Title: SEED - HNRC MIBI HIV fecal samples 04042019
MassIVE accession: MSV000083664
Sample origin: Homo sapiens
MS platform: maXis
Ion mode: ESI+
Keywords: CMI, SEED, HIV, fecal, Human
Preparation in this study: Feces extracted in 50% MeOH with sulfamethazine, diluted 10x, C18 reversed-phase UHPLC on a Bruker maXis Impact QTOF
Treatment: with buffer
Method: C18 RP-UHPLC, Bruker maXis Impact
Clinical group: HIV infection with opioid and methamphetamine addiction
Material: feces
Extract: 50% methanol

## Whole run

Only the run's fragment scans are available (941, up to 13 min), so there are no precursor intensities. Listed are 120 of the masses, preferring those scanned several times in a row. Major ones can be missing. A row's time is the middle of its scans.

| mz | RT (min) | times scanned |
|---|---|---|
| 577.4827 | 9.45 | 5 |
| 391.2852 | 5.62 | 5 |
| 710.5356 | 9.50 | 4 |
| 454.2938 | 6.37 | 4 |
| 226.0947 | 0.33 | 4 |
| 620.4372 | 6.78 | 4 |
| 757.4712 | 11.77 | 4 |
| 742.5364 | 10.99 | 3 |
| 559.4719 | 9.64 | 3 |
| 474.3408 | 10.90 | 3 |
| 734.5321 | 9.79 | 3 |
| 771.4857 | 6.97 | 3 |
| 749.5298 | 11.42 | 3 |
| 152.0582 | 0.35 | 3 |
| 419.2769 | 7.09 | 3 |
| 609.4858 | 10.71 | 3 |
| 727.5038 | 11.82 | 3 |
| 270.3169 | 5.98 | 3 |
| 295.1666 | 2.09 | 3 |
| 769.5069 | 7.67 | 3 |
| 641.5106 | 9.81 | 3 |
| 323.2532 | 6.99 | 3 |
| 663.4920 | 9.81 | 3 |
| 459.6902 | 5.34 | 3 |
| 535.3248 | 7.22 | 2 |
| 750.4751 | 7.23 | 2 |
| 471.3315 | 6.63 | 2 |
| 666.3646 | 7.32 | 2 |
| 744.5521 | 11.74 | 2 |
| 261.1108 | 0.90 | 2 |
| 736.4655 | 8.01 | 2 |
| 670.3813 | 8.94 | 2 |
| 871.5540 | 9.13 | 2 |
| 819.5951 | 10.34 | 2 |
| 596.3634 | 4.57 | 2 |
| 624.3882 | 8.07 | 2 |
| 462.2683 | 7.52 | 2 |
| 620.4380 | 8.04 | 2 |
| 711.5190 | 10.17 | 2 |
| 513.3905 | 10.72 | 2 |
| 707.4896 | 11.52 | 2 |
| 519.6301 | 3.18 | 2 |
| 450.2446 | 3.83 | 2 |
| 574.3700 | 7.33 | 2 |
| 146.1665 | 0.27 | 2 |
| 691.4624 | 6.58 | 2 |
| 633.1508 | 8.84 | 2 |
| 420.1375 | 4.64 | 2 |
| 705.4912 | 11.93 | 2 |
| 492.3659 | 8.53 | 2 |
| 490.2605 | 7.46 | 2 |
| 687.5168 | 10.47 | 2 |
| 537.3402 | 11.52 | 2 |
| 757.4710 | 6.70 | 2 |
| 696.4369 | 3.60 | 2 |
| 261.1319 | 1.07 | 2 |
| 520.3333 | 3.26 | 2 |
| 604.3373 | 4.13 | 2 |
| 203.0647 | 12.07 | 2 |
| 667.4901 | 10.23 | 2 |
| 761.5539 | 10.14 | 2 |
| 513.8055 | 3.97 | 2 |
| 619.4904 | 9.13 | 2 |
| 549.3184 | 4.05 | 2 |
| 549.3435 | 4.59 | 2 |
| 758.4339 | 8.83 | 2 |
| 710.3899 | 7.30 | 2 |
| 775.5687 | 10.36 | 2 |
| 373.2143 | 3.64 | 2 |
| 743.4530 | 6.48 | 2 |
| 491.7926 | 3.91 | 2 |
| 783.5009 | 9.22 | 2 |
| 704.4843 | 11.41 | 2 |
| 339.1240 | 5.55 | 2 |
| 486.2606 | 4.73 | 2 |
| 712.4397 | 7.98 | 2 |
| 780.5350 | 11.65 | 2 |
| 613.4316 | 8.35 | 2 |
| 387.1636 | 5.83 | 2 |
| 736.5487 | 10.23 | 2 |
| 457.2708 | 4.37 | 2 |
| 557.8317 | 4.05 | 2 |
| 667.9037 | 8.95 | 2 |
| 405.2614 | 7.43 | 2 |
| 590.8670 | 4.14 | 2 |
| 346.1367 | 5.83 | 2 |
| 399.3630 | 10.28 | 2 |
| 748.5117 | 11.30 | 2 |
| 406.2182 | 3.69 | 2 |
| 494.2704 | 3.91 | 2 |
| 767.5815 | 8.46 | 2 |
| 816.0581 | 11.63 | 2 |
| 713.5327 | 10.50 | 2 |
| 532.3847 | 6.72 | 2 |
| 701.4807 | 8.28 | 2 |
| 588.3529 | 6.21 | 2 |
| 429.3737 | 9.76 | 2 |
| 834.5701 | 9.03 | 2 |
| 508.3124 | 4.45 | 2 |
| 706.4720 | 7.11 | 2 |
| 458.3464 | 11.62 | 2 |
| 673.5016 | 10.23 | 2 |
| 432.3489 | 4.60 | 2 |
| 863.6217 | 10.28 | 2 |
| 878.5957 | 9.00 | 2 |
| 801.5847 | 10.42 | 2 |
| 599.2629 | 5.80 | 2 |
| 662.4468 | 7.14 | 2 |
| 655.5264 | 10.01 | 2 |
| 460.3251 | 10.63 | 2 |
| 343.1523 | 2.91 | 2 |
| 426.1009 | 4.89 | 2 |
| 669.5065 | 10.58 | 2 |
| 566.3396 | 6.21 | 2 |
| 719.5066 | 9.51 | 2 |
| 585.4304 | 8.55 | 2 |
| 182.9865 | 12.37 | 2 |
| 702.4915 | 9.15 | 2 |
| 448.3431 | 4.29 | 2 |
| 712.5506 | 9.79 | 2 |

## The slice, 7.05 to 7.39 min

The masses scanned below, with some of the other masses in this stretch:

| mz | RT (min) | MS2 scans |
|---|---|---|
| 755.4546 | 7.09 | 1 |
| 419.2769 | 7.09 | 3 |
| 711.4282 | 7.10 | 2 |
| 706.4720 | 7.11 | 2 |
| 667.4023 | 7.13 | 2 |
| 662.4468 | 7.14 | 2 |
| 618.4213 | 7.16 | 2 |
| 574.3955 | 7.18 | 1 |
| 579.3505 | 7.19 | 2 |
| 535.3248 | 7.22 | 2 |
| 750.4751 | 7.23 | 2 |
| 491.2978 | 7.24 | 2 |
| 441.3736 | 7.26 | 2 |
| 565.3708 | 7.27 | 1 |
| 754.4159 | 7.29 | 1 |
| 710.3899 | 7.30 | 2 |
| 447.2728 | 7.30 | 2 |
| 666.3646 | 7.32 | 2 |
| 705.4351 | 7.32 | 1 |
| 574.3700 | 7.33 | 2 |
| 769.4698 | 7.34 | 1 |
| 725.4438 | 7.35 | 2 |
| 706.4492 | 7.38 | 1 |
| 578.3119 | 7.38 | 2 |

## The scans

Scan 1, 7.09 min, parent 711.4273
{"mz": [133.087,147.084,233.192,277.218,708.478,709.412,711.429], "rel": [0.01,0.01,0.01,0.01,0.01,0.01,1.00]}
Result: Ion C36H64NaO12+, likely [M+Na]+ of C36H64O12; structure open. Another ion of the same compound would help confirm this. Estimated probability 0.85.
Peak formulas, by exact mass: 133.087 C6H13O3+; 233.192 C16H25O+; 277.218 C18H29O2+; 711.429 C36H64NaO12+ precursor

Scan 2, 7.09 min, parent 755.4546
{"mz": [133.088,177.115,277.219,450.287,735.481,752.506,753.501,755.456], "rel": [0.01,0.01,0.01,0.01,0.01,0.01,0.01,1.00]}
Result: Ion C38H68NaO13+, likely [M+Na]+ of C38H68O13; structure open. Another ion of the same compound would help confirm this. Estimated probability 0.78.
Peak formulas, by exact mass: 133.088 C6H13O3+; 177.115 C8H17O4+; 277.219 C18H29O2+; 755.456 C38H68NaO13+ precursor

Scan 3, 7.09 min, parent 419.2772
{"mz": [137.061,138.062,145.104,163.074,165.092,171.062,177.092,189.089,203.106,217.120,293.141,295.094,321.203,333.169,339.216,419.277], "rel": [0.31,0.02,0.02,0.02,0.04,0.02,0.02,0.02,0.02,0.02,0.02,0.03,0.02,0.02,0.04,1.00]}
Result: Tentative composition C23H40NaO5+. This scan alone may not settle the call. Estimated probability 0.72.
Peak formulas, by exact mass: 137.061 C8H9O2+; 163.074 C8H12NaO2+; 165.092 C10H13O2+; 177.092 C11H13O2+; 189.089 C10H14NaO2+; 203.106 C11H16NaO2+; 217.120 C12H18NaO2+; 333.169 C17H26NaO5+ (C6H14 lost); 339.216 C17H32NaO5+ (C6H8 lost); 419.277 C23H40NaO5+ precursor

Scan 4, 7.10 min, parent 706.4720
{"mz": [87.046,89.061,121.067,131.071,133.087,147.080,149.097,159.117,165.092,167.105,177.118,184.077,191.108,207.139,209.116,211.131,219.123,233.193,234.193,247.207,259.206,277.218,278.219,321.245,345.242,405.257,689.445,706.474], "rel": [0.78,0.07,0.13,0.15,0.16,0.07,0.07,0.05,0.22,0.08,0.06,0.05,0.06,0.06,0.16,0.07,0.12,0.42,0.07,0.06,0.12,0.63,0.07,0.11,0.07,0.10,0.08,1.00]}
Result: Elutes with scan 1, and together they fit one molecule, C36H64O12, as [M+Na]+ there and [M+NH4]+ here. That would make the ion C36H68NO12+.
Structure candidates for C36H64O12 [M+NH4]+, most likely first: CCCCCCCCc1ccc(OCCOCCOCCOCCOCCOCCOCCOCCOCCOCCOC(C)=O)cc1: 0.20; CC(=O)OCCOCCOCCOCCOCCOCCOCCOCCOCCOCCOc1ccc(C(C)(C)CC(C)(C)C)cc1 (in silico): 0.13; none of these: 0.67
Peak formulas, by exact mass: 89.061 C4H9O2+; 131.071 C6H11O3+; 133.087 C6H13O3+; 149.097 C10H13O+; 159.117 C12H15+; 165.092 C10H13O2+; 184.077 C12H10NO+; 191.108 C12H15O2+; 207.139 C13H19O2+; 219.123 C10H19O5+; 233.193 C16H25O+; 247.207 C17H27O+; 259.206 C18H27O+; 277.218 C18H29O2+; 321.245 C20H33O3+; 706.474 C36H68NO12+ precursor

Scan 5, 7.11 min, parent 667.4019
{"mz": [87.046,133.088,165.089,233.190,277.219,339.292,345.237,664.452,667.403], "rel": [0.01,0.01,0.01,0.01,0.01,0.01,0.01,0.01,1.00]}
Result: Composition C34H60NaO11+; not identified further. Another ion of the same compound would help confirm this.

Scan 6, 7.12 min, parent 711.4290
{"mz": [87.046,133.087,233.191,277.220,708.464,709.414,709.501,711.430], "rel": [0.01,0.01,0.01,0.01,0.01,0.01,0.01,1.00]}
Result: Composition C36H64NaO12+; not identified further. Another ion of the same compound would help confirm this.

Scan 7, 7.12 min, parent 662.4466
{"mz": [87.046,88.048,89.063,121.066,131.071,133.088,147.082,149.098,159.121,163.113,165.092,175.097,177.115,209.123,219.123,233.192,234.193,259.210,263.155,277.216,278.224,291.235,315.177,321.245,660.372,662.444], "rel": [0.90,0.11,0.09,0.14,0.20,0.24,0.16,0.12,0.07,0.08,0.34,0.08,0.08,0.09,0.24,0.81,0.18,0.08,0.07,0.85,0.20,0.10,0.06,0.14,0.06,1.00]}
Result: Small ions: 149.098 C10H13O+, 133.088 C6H13O3+. Often a marker: 133.088 (polyethylene glycol unit); isomers are possible. Formula: undetermined. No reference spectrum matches.

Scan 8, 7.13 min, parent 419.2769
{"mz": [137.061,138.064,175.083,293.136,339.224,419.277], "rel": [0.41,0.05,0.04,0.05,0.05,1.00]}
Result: Tentative composition C23H40NaO5+. This scan alone may not settle the call. Estimated probability 0.71.
Peak formulas, by exact mass: 137.061 C8H9O2+; 419.277 C23H40NaO5+ precursor

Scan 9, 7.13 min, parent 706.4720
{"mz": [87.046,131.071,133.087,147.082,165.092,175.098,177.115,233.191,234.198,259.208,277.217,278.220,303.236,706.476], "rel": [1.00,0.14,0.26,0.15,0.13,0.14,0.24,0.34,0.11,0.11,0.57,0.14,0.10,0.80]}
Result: Appears at about the same time as scan 1, and together they fit one molecule, C36H64O12, as [M+Na]+ there and [M+NH4]+ here. That would make the ion C36H68NO12+.
Peak formulas, by exact mass: 131.071 C6H11O3+; 133.087 C6H13O3+; 147.082 C10H11O+; 165.092 C10H13O2+; 175.098 C8H15O4+; 177.115 C11H15NO+•; 233.191 C16H25O+; 259.208 C18H27O+; 277.217 C18H29O2+; 303.236 C20H31O2+; 706.476 C36H68NO12+ precursor

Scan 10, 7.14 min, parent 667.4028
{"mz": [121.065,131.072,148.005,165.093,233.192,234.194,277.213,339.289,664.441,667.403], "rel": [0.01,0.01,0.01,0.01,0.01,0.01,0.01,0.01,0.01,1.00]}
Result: Composition C34H60NaO11+; not identified further. Another ion of the same compound would help confirm this.

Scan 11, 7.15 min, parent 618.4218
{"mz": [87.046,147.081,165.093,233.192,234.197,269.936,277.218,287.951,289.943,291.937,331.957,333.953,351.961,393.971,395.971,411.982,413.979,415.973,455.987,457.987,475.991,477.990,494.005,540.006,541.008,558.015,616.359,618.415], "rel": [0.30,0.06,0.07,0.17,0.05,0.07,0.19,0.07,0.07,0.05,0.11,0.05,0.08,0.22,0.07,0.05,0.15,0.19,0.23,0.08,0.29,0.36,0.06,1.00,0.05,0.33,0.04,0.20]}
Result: Composition C32H60NO10+; not identified further. Much of the strong signal is not assigned to this ion.

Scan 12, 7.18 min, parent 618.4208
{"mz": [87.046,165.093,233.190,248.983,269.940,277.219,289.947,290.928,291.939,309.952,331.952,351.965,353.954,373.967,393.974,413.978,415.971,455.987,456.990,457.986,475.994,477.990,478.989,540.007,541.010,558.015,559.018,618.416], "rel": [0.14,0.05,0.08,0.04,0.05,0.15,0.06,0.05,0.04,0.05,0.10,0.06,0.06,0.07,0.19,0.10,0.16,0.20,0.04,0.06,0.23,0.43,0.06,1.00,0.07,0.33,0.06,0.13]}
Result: Composition C32H60NO10+; not identified further. Much of the strong signal is not assigned to this ion.

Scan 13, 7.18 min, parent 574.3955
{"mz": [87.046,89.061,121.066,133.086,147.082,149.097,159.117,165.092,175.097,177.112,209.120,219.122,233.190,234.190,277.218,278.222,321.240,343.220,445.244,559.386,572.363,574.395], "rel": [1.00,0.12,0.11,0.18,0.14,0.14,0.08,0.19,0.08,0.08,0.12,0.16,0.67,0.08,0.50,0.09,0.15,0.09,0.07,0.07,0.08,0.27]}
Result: Ion C30H56NO9+, likely [M+NH4]+ of C30H52O9; structure open. Estimated probability 0.98.
Structure candidates for C30H52O9 [M+NH4]+, most likely first: CC(=O)OCCOCCOCCOCCOCCOCCOCCOc1ccc(C(C)(C)CC(C)(C)C)cc1 (in silico): 0.18; CCCCCCCCc1ccc(OCCOCCOCCOCCOCCOCCOCCOC(C)=O)cc1: 0.17; CCCCCCCCc1ccc(OCCOCCOCCOCCOCCOCCOCCOCC=O)cc1: 0.04; none of these: 0.61
Peak formulas, by exact mass: 89.061 C4H9O2+; 121.066 C8H9O+; 133.086 C6H13O3+; 147.082 C10H11O+; 149.097 C10H13O+; 159.117 C12H15+; 165.092 C10H13O2+; 175.097 C8H15O4+; 209.120 C12H17O3+; 233.190 C16H25O+; 277.218 C18H29O2+; 445.244 C22H37O9+; 574.395 C30H56NO9+ precursor

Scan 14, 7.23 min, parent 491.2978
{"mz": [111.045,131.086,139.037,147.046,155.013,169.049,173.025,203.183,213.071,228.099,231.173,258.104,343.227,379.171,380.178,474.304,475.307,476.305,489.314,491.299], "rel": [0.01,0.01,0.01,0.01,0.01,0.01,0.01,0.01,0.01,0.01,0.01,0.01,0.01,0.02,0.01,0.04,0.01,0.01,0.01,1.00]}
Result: Composition C26H44NaO7+; not identified further. This scan alone may not settle the call.

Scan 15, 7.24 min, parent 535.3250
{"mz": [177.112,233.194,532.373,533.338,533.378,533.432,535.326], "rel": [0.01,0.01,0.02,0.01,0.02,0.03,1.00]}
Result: Tentative composition C28H48NaO8+. This scan alone may not settle the call.

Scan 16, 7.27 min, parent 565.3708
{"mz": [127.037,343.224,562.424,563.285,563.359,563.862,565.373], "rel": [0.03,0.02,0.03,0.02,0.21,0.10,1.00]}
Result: Tentative composition C30H54NaO8+. This scan alone may not settle the call.

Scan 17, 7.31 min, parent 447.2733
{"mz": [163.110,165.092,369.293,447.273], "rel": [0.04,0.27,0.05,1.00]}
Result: Tentative composition C24H40NaO6+. Estimated probability 0.84.
Peak formulas, by exact mass: 163.110 C9H16NaO+; 165.092 C10H13O2+; 447.273 C24H40NaO6+ precursor

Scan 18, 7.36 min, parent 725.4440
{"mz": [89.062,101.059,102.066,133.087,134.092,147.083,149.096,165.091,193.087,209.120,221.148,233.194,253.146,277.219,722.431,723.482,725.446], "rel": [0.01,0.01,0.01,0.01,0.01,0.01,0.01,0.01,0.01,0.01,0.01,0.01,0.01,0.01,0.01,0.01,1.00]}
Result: Tentative composition C43H67O5P2+. This scan alone may not settle the call.

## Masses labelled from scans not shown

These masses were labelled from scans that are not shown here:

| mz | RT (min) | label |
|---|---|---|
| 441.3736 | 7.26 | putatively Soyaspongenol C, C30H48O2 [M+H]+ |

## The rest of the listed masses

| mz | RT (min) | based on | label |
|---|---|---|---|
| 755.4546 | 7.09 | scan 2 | probably C38H68O13 [M+Na]+ |
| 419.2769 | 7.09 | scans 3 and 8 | tentatively C23H40NaO5+ |
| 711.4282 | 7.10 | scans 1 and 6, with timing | probably [M+Na]+ of the molecule that gives 706.4720 (C36H64O12) |
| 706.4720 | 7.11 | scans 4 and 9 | probably C36H64O12 [M+NH4]+ |
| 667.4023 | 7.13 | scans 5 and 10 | probably C34H60NaO11+ |
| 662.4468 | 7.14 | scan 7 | unlabelled |
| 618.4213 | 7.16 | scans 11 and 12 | probably C32H60NO10+ (the spectrum may be mixed) |
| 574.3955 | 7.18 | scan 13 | probably C30H52O9 [M+NH4]+ |
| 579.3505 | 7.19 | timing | probably [M+Na]+ of the molecule that gives 574.3955 (C30H52O9) |
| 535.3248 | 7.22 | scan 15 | tentatively C28H48NaO8+ |
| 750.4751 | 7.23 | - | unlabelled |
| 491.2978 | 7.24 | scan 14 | probably C26H44NaO7+ |
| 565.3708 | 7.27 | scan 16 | tentatively C30H54NaO8+ |
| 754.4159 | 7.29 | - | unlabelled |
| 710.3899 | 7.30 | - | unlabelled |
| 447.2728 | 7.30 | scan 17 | tentatively C24H40NaO6+ |
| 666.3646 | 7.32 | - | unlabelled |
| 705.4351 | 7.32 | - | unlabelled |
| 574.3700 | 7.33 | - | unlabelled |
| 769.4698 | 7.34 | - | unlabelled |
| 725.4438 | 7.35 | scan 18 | tentatively C43H67O5P2+ |
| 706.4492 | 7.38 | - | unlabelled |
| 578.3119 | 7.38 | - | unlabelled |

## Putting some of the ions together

- At 7.11 min, 2 masses probably come from one molecule, C36H64O12: 706.4720 [M+NH4]+ and 711.4282 [M+Na]+.
- At 7.18 min, 2 masses probably come from one molecule, C30H52O9: 574.3955 [M+NH4]+ and 579.3505 [M+Na]+.